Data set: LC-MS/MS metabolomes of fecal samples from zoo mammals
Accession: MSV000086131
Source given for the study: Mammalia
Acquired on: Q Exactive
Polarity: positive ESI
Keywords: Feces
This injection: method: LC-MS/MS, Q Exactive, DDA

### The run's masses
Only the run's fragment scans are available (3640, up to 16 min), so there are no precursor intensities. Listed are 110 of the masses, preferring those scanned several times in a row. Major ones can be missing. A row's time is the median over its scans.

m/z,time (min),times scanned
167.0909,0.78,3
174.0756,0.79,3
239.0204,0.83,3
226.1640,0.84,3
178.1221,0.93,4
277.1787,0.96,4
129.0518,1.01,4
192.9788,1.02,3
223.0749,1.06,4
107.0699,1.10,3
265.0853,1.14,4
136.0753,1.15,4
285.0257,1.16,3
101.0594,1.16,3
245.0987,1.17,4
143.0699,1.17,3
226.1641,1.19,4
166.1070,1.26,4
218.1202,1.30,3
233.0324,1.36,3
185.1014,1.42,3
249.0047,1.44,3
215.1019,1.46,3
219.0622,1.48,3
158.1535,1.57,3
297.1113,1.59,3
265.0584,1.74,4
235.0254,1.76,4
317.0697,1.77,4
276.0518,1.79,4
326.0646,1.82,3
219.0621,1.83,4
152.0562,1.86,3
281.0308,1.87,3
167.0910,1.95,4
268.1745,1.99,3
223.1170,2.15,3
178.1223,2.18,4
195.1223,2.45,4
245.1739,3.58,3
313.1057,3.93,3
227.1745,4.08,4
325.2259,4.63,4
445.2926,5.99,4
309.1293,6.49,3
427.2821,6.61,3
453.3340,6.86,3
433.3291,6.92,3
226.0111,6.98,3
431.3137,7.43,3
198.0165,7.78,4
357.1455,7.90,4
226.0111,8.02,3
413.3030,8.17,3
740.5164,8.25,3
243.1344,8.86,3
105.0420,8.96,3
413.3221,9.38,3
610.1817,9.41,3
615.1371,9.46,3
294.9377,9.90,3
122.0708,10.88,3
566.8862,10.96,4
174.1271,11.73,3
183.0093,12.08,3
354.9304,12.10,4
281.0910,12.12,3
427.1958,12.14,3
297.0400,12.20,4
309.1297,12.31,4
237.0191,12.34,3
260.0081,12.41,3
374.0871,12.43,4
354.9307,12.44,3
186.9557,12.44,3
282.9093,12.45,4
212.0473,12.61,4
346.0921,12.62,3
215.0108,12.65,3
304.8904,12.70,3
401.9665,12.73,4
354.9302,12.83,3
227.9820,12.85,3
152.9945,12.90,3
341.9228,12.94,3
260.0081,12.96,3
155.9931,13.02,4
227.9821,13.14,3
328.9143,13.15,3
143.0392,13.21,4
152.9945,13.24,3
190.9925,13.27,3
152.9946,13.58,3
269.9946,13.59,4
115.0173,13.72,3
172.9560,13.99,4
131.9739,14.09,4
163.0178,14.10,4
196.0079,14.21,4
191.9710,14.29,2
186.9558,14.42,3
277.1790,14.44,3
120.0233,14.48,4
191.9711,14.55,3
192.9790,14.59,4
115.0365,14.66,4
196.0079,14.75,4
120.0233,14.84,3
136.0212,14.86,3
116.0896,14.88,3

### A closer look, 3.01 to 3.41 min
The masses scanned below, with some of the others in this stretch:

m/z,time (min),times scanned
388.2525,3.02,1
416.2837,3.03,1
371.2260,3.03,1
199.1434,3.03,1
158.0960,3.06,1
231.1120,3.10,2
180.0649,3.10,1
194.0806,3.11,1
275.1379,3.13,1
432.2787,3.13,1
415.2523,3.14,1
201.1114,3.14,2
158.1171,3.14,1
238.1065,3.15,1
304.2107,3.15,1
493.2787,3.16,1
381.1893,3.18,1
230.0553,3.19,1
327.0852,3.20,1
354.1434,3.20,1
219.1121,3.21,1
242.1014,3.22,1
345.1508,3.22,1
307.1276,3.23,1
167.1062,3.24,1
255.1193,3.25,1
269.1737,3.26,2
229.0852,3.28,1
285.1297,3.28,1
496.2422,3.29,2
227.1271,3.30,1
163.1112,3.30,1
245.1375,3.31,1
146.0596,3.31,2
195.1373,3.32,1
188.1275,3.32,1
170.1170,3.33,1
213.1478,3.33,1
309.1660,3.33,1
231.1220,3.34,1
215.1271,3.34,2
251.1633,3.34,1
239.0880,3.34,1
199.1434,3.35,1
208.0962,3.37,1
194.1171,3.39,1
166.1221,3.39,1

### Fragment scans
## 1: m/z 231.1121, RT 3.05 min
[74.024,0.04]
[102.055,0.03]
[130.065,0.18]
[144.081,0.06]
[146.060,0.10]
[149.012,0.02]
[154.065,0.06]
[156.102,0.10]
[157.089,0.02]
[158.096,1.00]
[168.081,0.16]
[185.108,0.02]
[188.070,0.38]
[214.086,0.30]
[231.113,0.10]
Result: Tetrahydroharman-3-carboxylic acid, C13H14N2O2, [M+H]+, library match (level 2). SMILES CC1NC(C(=O)O)Cc2c1[nH]c1ccccc21.
Peak assignments: 74.024: C2H4NO2+; 102.055: C4H8NO2+; 130.065: C9H8N+ indolylmethyl (quinolinium); 144.081: C10H10N+; 146.060: C9H8NO+; 154.065: C11H8N+; 158.096: C11H12N+; 168.081: C12H10N+; 185.108: C12H13N2+; 188.070: C11H10NO2+; 214.086: C13H12NO2+; 231.113: C13H15N2O2+ precursor

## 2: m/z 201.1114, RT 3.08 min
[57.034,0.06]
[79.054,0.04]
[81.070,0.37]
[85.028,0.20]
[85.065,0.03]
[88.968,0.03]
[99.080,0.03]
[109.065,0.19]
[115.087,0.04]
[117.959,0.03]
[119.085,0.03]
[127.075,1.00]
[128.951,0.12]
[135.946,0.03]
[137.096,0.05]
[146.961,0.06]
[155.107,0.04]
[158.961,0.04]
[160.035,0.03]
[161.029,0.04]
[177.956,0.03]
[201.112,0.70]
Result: Composition C10H17O4+; not identified further.
Peak assignments: 57.034: C3H5O+; 81.070: C6H9+; 85.028: C4H5O2+; 109.065: C7H9O+; 127.075: C7H11O2+; 137.096: C9H13O+; 201.112: C10H17O4+ precursor

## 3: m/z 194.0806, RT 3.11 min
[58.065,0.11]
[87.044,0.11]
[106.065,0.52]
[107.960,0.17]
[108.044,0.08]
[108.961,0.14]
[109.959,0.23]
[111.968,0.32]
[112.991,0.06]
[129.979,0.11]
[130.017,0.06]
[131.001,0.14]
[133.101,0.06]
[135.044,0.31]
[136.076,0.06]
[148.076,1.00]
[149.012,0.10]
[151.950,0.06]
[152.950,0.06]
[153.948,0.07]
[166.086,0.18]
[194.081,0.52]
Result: Likely actarit, CC(=O)Nc1ccc(CC(=O)O)cc1 or a close isomer (C10H11NO3, [M+H]+).
Peak assignments: 58.065: C3H8N+; 87.044: C4H7O2+; 106.065: C7H8N+; 108.044: C6H6NO+; 135.044: C8H7O2+; 136.076: C8H10NO+; 148.076: C9H10NO+; 166.086: C9H12NO2+; 194.081: C10H12NO3+ precursor
Ranked candidates for C10H11NO3 [M+H]+: actarit, CC(=O)Nc1ccc(CC(=O)O)cc1 (0.39); not listed (0.61)

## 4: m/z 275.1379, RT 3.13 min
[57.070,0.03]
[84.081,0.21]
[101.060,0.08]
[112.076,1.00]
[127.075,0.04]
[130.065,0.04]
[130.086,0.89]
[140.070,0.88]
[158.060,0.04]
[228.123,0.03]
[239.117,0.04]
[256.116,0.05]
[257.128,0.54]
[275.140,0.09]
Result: Ion C15H19N2O3+, likely [M+H]+ of C15H18N2O3; structure open.
Peak assignments: 84.081: C5H10N+; 101.060: C5H9O2+; 112.076: C6H10NO+; 127.075: C7H11O2+; 130.065: C9H8N+; 130.086: C6H12NO2+; 140.070: C7H10NO2+; 239.117: C15H15N2O+; 257.128: C15H17N2O2+; 275.140: C15H19N2O3+ precursor
Ranked candidates for C15H18N2O3 [M+H]+: O=C(O)CCCCNCC(=O)c1c[nH]c2ccccc12 (in silico) (0.10); not listed (0.90)

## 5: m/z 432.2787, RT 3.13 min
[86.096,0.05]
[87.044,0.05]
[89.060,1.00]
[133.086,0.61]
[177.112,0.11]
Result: [M+NH4]+ of C18H38O10, probably Nonaethylene glycol, OCCOCCOCCOCCOCCOCCOCCOCCOCCO. Class: Organooxygen compounds.
Peak assignments: 87.044: C4H7O2+; 89.060: C4H9O2+ (*CCOCCO); 133.086: C6H13O3+ (*CCOCCOCCO); 177.112: C8H17O4+ (*CCOCCOCCOCCO)
Ranked candidates for C18H38O10 [M+NH4]+: Nonaethylene glycol, OCCOCCOCCOCCOCCOCCOCCOCCOCCO (0.87); not listed (0.13)

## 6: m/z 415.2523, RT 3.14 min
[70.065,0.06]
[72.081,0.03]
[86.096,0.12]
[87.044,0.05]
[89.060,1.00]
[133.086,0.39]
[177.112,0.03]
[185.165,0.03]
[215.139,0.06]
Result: Appears at about the same time as scan 5, and together they fit one molecule, C18H38O10, as [M+NH4]+ there and [M+H]+ here. From this scan alone: Small ions: 133.086 C6H13O3+, 89.060 C4H9O2+, 87.044 C4H7O2+, 86.096 C5H12N+, 70.065 C4H8N+. Tentative formulas, best first: C19H35N4O6+ 0.11. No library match.

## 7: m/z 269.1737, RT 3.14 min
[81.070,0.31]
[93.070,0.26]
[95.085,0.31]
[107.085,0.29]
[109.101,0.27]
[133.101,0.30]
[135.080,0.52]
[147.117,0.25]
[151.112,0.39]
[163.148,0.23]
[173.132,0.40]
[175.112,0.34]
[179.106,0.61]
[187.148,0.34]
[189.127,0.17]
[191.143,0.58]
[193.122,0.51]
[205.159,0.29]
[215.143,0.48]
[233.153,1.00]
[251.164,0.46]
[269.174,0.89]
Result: Ion C15H25O4+, likely [M+H]+ of C15H24O4; structure open.
Peak assignments: 81.070: C6H9+; 93.070: C7H9+; 95.085: C7H11+; 107.085: C8H11+; 109.101: C8H13+; 133.101: C10H13+; 135.080: C9H11O+; 147.117: C11H15+; 151.112: C10H15O+; 163.148: C12H19+; 173.132: C13H17+; 175.112: C12H15O+; 179.106: C11H15O2+; 187.148: C14H19+; 189.127: C13H17O+; 191.143: C13H19O+; 193.122: C12H17O2+; 205.159: C14H21O+; 215.143: C15H19O+; 233.153: C15H21O2+; 251.164: C15H23O3+; 269.174: C15H25O4+ precursor
Ranked candidates for C15H24O4 [M+H]+: Deoxydihydro-artemisinin, CC1CCC2C(C)C(O)OC3OC4(C)CCC1C32O4 (0.10); CC1CCC2C(C)COC3OC4(C)CCC1C32OO4 (0.03); not listed (0.87)

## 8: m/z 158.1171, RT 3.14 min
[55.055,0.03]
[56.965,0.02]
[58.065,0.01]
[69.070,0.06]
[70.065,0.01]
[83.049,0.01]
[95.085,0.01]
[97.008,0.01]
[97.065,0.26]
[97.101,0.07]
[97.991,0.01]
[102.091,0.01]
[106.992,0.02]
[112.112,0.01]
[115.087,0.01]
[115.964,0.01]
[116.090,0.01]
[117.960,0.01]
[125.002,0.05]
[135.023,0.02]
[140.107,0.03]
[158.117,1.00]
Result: Composition C8H16NO2+; not identified further.
Peak assignments: 55.055: C4H7+; 58.065: C3H8N+; 69.070: C5H9+; 95.085: C7H11+; 97.065: C6H9O+; 97.101: C7H13+; 140.107: C8H14NO+; 158.117: C8H16NO2+ precursor

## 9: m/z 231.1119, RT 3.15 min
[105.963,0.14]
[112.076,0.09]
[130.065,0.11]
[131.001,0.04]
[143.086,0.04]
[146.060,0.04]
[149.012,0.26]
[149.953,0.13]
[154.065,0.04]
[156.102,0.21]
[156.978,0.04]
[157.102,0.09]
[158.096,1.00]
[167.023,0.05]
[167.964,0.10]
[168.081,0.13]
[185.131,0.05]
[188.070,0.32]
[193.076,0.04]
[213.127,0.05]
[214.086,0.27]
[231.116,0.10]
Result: Tentative: Tetrahydroharman-3-carboxylic acid (C13H14N2O2, [M+H]+), CC1NC(C(=O)O)Cc2c1[nH]c1ccccc21, or a close isomer.
Peak assignments: 130.065: C9H8N+; 146.060: C9H8NO+; 154.065: C11H8N+; 158.096: C11H12N+; 168.081: C12H10N+; 188.070: C11H10NO2+; 214.086: C13H12NO2+

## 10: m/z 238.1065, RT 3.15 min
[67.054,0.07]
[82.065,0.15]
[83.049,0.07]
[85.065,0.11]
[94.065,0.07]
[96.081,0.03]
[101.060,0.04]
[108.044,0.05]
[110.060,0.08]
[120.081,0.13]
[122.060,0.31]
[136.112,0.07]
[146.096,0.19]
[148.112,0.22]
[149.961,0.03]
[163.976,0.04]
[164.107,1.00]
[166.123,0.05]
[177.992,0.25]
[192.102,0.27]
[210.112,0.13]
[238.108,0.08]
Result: Ion C12H16NO4+, likely [M+H]+ of C12H15NO4; structure open.
Peak assignments: 67.054: C5H7+; 82.065: C5H8N+; 83.049: C5H7O+; 85.065: C5H9O+; 94.065: C6H8N+; 108.044: C6H6NO+; 110.060: C6H8NO+; 120.081: C8H10N+; 122.060: C7H8NO+; 136.112: C9H14N+; 146.096: C10H12N+; 148.112: C10H14N+; 164.107: C10H14NO+; 166.123: C10H16NO+; 192.102: C11H14NO2+; 210.112: C11H16NO3+; 238.108: C12H16NO4+ precursor

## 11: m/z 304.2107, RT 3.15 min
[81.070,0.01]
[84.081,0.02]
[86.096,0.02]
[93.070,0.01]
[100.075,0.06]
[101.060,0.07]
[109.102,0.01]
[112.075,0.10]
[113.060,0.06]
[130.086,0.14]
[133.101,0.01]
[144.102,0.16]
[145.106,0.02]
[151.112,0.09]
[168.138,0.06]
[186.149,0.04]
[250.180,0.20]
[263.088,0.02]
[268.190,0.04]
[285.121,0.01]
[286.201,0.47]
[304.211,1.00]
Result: Ion C15H30NO5+, likely [M+H]+ of C15H29NO5; structure open.
Peak assignments: 84.081: C5H10N+; 100.075: C5H10NO+; 101.060: C5H9O2+; 112.075: C6H10NO+; 113.060: C6H9O2+; 130.086: C6H12NO2+; 144.102: C7H14NO2+; 151.112: C10H15O+; 168.138: C10H18NO+; 186.149: C10H20NO2+; 250.180: C15H24NO2+; 268.190: C15H26NO3+; 286.201: C15H28NO4+; 304.211: C15H30NO5+ precursor

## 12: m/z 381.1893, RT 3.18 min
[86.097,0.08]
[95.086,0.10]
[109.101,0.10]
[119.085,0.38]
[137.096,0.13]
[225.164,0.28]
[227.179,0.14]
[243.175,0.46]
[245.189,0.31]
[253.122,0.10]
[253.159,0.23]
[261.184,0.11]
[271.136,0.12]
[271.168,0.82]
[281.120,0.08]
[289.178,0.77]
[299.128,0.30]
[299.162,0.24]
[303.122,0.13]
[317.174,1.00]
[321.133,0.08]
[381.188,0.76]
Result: Mass differences fit CH2O2 + H2O to 317.174. Small ions: 137.096 C9H13O+, 119.085 C9H11+, 109.101 C8H13+, 95.086 C7H11+, 86.097 C5H12N+. No confident formula. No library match.

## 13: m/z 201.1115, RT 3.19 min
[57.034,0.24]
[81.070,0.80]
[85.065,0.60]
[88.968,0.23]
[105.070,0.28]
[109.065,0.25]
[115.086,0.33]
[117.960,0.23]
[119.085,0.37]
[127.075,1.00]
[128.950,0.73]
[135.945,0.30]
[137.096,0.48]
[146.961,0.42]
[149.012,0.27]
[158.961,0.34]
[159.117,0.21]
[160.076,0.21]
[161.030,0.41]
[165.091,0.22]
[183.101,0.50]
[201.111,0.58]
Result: Composition C10H17O4+; not identified further.
Peak assignments: 57.034: C3H5O+; 81.070: C6H9+; 85.065: C5H9O+; 105.070: C8H9+; 109.065: C7H9O+; 119.085: C9H11+; 127.075: C7H11O2+; 137.096: C9H13O+; 165.091: C10H13O2+; 183.101: C10H15O3+; 201.111: C10H17O4+ precursor

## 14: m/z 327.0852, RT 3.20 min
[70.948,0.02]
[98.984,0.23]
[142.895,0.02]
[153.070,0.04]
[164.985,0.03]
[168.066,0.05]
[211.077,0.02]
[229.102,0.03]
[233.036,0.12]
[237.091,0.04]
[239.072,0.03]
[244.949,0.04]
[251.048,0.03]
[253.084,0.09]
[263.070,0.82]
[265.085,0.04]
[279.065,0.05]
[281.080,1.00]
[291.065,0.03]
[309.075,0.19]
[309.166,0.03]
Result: Mass differences fit H2O to 309.075, CH2O2 to 281.080, CH2O2 + H2O to 263.070. No confident formula. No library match.

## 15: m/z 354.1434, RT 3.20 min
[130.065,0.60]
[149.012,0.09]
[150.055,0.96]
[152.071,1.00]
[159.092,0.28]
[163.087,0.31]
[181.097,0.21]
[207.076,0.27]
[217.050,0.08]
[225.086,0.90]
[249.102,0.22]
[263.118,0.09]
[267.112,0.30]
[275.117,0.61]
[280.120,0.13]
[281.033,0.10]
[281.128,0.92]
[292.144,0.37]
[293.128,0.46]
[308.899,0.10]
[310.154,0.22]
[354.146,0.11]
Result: Ion C19H20N3O4+, likely [M+H]+ of C19H19N3O4; structure open.
Peak assignments: 130.065: C9H8N+; 150.055: C8H8NO2+; 152.071: C8H10NO2+; 159.092: C10H11N2+; 163.087: C9H11N2O+; 181.097: C9H13N2O2+; 207.076: C10H11N2O3+; 217.050: C12H9O4+; 225.086: C10H13N2O4+; 249.102: C16H13N2O+; 263.118: C17H15N2O+; 267.112: C16H15N2O2+; 275.117: C18H15N2O+; 280.120: C17H16N2O2+•; 281.128: C17H17N2O2+; 292.144: C18H18N3O+; 293.128: C18H17N2O2+; 310.154: C18H20N3O2+; 354.146: C19H20N3O4+ precursor
Ranked candidates for C19H19N3O4 [M+H]+: Cc1ncc(CO)c(C2NC(C(=O)O)Cc3c2[nH]c2ccccc32)c1O (0.46); Cc1ncc(CO)c(C=NC(Cc2c[nH]c3ccccc23)C(=O)O)c1O (0.09); O=C(O)C1=CC(=CC=NC(Cc2c[nH]c3ccccc23)C(=O)O)CCN1 (0.03); not listed (0.42)

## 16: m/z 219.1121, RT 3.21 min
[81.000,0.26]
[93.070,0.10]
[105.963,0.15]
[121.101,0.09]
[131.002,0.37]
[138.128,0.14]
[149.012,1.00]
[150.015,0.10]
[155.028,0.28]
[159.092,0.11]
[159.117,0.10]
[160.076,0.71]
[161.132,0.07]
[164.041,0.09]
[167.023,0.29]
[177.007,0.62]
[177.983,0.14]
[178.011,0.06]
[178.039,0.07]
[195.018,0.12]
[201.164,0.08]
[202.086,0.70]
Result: Ion C12H15N2O2+, likely [M+H]+ of C12H14N2O2; structure open. Some main peaks are unassigned, so the spectrum may be mixed.

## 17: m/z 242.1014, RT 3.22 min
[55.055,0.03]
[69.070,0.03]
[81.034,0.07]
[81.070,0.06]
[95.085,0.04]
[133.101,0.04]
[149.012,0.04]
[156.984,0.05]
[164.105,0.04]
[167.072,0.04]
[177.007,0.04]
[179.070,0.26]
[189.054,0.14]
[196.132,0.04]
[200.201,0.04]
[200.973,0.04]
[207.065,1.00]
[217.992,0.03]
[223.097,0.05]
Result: Ion formula probably C11H16NO5+.
Peak assignments: 81.034: C5H5O+; 81.070: C6H9+; 95.085: C7H11+; 179.070: C10H11O3+; 189.054: C11H9O3+; 207.065: C11H11O4+

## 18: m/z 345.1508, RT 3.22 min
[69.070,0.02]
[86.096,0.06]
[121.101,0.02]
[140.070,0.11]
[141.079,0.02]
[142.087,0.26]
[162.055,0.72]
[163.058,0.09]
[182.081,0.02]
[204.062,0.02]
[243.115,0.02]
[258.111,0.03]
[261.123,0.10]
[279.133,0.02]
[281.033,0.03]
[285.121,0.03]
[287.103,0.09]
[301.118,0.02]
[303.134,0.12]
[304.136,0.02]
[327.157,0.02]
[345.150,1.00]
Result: Small ions: 142.087 C7H12NO2+, 140.070 C7H10NO2+, 86.096 C5H12N+. No confident formula. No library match.

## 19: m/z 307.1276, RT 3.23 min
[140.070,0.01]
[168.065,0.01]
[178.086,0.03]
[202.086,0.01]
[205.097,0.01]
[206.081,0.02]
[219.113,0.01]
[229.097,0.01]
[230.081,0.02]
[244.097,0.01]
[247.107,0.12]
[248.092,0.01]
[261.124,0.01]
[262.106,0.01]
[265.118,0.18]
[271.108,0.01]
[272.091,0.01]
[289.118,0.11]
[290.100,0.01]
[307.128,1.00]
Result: Ion C15H19N2O5+, likely [M+H]+ of C15H18N2O5; structure open.
Peak assignments: 140.070: C7H10NO2+; 168.065: C8H10NO3+; 178.086: C10H12NO2+; 202.086: C12H12NO2+; 206.081: C11H12NO3+; 219.113: C12H15N2O2+; 229.097: C13H13N2O2+; 230.081: C13H12NO3+; 244.097: C14H14NO3+; 247.107: C13H15N2O3+; 248.092: C13H14NO4+; 265.118: C13H17N2O4+; 271.108: C15H15N2O3+; 272.091: C15H14NO4+; 289.118: C15H17N2O4+; 307.128: C15H19N2O5+ precursor

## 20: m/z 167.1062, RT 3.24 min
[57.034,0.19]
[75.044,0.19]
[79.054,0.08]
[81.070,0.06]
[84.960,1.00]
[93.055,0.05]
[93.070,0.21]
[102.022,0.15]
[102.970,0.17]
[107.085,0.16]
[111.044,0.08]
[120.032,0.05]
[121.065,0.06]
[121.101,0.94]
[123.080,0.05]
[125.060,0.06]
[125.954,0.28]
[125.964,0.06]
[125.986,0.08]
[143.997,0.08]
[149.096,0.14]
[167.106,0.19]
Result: Composition C10H15O2+; not identified further.
Peak assignments: 57.034: C3H5O+; 75.044: C3H7O2+; 79.054: C6H7+; 81.070: C6H9+; 93.070: C7H9+; 107.085: C8H11+; 111.044: C6H7O2+; 121.065: C8H9O+; 121.101: C9H13+; 123.080: C8H11O+; 125.060: C7H9O2+; 149.096: C10H13O+; 167.106: C10H15O2+ precursor
Ranked candidates for C10H14O2 [M+H]+: 3,6-dimethyl-3a,4,7,7a-tetrahydro-3H-1-benzofuran-2-one, CC1=CCC2C(C1)OC(=O)C2C (0.20); Nepetalactone, CC1=COC(=O)C2C(C)CCC12 (0.04); CC1=CCC2C(C)C(=O)OCC12 (0.03); not listed (0.73)

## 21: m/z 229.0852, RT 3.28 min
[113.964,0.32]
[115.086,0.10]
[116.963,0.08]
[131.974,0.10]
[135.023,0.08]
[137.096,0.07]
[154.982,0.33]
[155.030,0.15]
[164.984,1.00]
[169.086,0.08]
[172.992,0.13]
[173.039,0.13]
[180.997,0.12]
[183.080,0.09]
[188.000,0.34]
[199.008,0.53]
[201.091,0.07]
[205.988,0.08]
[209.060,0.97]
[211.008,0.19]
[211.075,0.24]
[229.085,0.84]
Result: Ion formula probably C14H13O3+. Some main peaks are unassigned, so the spectrum may be mixed.

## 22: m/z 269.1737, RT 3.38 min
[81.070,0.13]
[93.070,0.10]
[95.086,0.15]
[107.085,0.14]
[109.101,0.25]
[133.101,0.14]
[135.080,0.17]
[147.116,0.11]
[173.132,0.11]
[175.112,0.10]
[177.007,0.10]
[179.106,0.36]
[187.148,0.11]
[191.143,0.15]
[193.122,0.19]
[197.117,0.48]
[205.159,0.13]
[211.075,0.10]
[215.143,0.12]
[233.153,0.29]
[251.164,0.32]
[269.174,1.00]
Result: Ion C15H25O4+, likely [M+H]+ of C15H24O4; structure open.
Peak assignments: 81.070: C6H9+; 93.070: C7H9+; 95.086: C7H11+; 107.085: C8H11+; 109.101: C8H13+; 133.101: C10H13+; 135.080: C9H11O+; 147.116: C11H15+; 173.132: C13H17+; 175.112: C12H15O+; 179.106: C11H15O2+; 187.148: C14H19+; 191.143: C13H19O+; 193.122: C12H17O2+; 197.117: C11H17O3+; 205.159: C14H21O+; 215.143: C15H19O+; 233.153: C15H21O2+; 251.164: C15H23O3+; 269.174: C15H25O4+ precursor

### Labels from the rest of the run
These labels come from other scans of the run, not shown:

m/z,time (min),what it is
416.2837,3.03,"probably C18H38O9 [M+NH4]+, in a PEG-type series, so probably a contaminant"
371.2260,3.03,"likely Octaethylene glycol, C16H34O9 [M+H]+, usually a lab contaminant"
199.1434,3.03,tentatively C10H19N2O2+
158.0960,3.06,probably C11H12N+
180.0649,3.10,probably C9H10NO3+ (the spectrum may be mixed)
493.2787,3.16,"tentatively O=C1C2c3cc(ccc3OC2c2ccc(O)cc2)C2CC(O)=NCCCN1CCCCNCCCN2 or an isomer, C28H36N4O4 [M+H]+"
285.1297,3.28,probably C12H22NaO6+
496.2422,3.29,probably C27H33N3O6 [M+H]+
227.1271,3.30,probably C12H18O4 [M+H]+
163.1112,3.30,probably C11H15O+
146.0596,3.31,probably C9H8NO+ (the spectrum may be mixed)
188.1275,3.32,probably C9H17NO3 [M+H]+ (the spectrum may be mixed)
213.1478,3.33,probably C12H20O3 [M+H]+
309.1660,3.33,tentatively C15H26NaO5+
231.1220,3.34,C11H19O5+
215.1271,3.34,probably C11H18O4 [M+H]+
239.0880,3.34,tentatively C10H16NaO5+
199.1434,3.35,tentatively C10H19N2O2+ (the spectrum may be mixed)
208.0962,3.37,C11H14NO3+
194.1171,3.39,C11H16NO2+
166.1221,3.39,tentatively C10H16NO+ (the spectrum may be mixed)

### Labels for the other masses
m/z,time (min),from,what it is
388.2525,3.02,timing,"probably [M+NH4]+ of the molecule that gives 371.2260 (likely Octaethylene glycol), usually a lab contaminant"
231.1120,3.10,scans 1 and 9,"putatively Tetrahydroharman-3-carboxylic acid, C13H14N2O2 [M+H]+"
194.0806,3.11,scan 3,"likely actarit or an isomer, C10H11NO3 [M+H]+"
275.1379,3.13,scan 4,probably C15H18N2O3 [M+H]+
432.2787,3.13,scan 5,"likely Nonaethylene glycol, C18H38O10 [M+NH4]+, usually a lab contaminant"
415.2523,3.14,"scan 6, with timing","probably [M+H]+ of the molecule that gives 432.2787 (likely Nonaethylene glycol), usually a lab contaminant"
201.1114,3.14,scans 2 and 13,C10H17O4+
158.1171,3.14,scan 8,C8H16NO2+
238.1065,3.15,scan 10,probably C12H15NO4 [M+H]+
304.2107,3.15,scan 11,probably C15H29NO5 [M+H]+
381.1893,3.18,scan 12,unassigned
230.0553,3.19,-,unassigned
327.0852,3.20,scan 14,unassigned
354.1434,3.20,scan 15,probably C19H19N3O4 [M+H]+
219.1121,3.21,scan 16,probably C12H14N2O2 [M+H]+ (the spectrum may be mixed)
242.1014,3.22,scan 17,tentatively C11H16NO5+
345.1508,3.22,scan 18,unassigned
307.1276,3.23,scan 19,probably C15H18N2O5 [M+H]+
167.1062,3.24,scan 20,C10H15O2+
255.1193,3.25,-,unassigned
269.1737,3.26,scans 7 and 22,probably C15H24O4 [M+H]+
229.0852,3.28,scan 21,tentatively C14H13O3+ (the spectrum may be mixed)
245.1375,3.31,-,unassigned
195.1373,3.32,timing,probably [M+H-H2O]+ of the molecule that gives 213.1478 (C12H20O3)
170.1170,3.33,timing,probably [M+H-H2O]+ of the molecule that gives 188.1275 (C9H17NO3)
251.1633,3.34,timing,probably [M+H-H2O]+ of the molecule that gives 269.1737 (C15H24O4)

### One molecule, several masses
- At 3.03 min, 2 masses probably come from one molecule, likely Octaethylene glycol (C16H34O9), usually a lab contaminant: 371.2260 [M+H]+ and 388.2525 [M+NH4]+.
- At 3.13 min, 2 masses probably come from one molecule, likely Nonaethylene glycol (C18H38O10), usually a lab contaminant: 432.2787 [M+NH4]+ and 415.2523 [M+H]+.
- At 3.26 min, 2 masses probably come from one molecule, C15H24O4: 269.1737 [M+H]+ and 251.1633 [M+H-H2O]+.
- At 3.32 min, 2 masses probably come from one molecule, C9H17NO3: 188.1275 [M+H]+ and 170.1170 [M+H-H2O]+.
- At 3.33 min, 2 masses probably come from one molecule, C12H20O3: 213.1478 [M+H]+ and 195.1373 [M+H-H2O]+.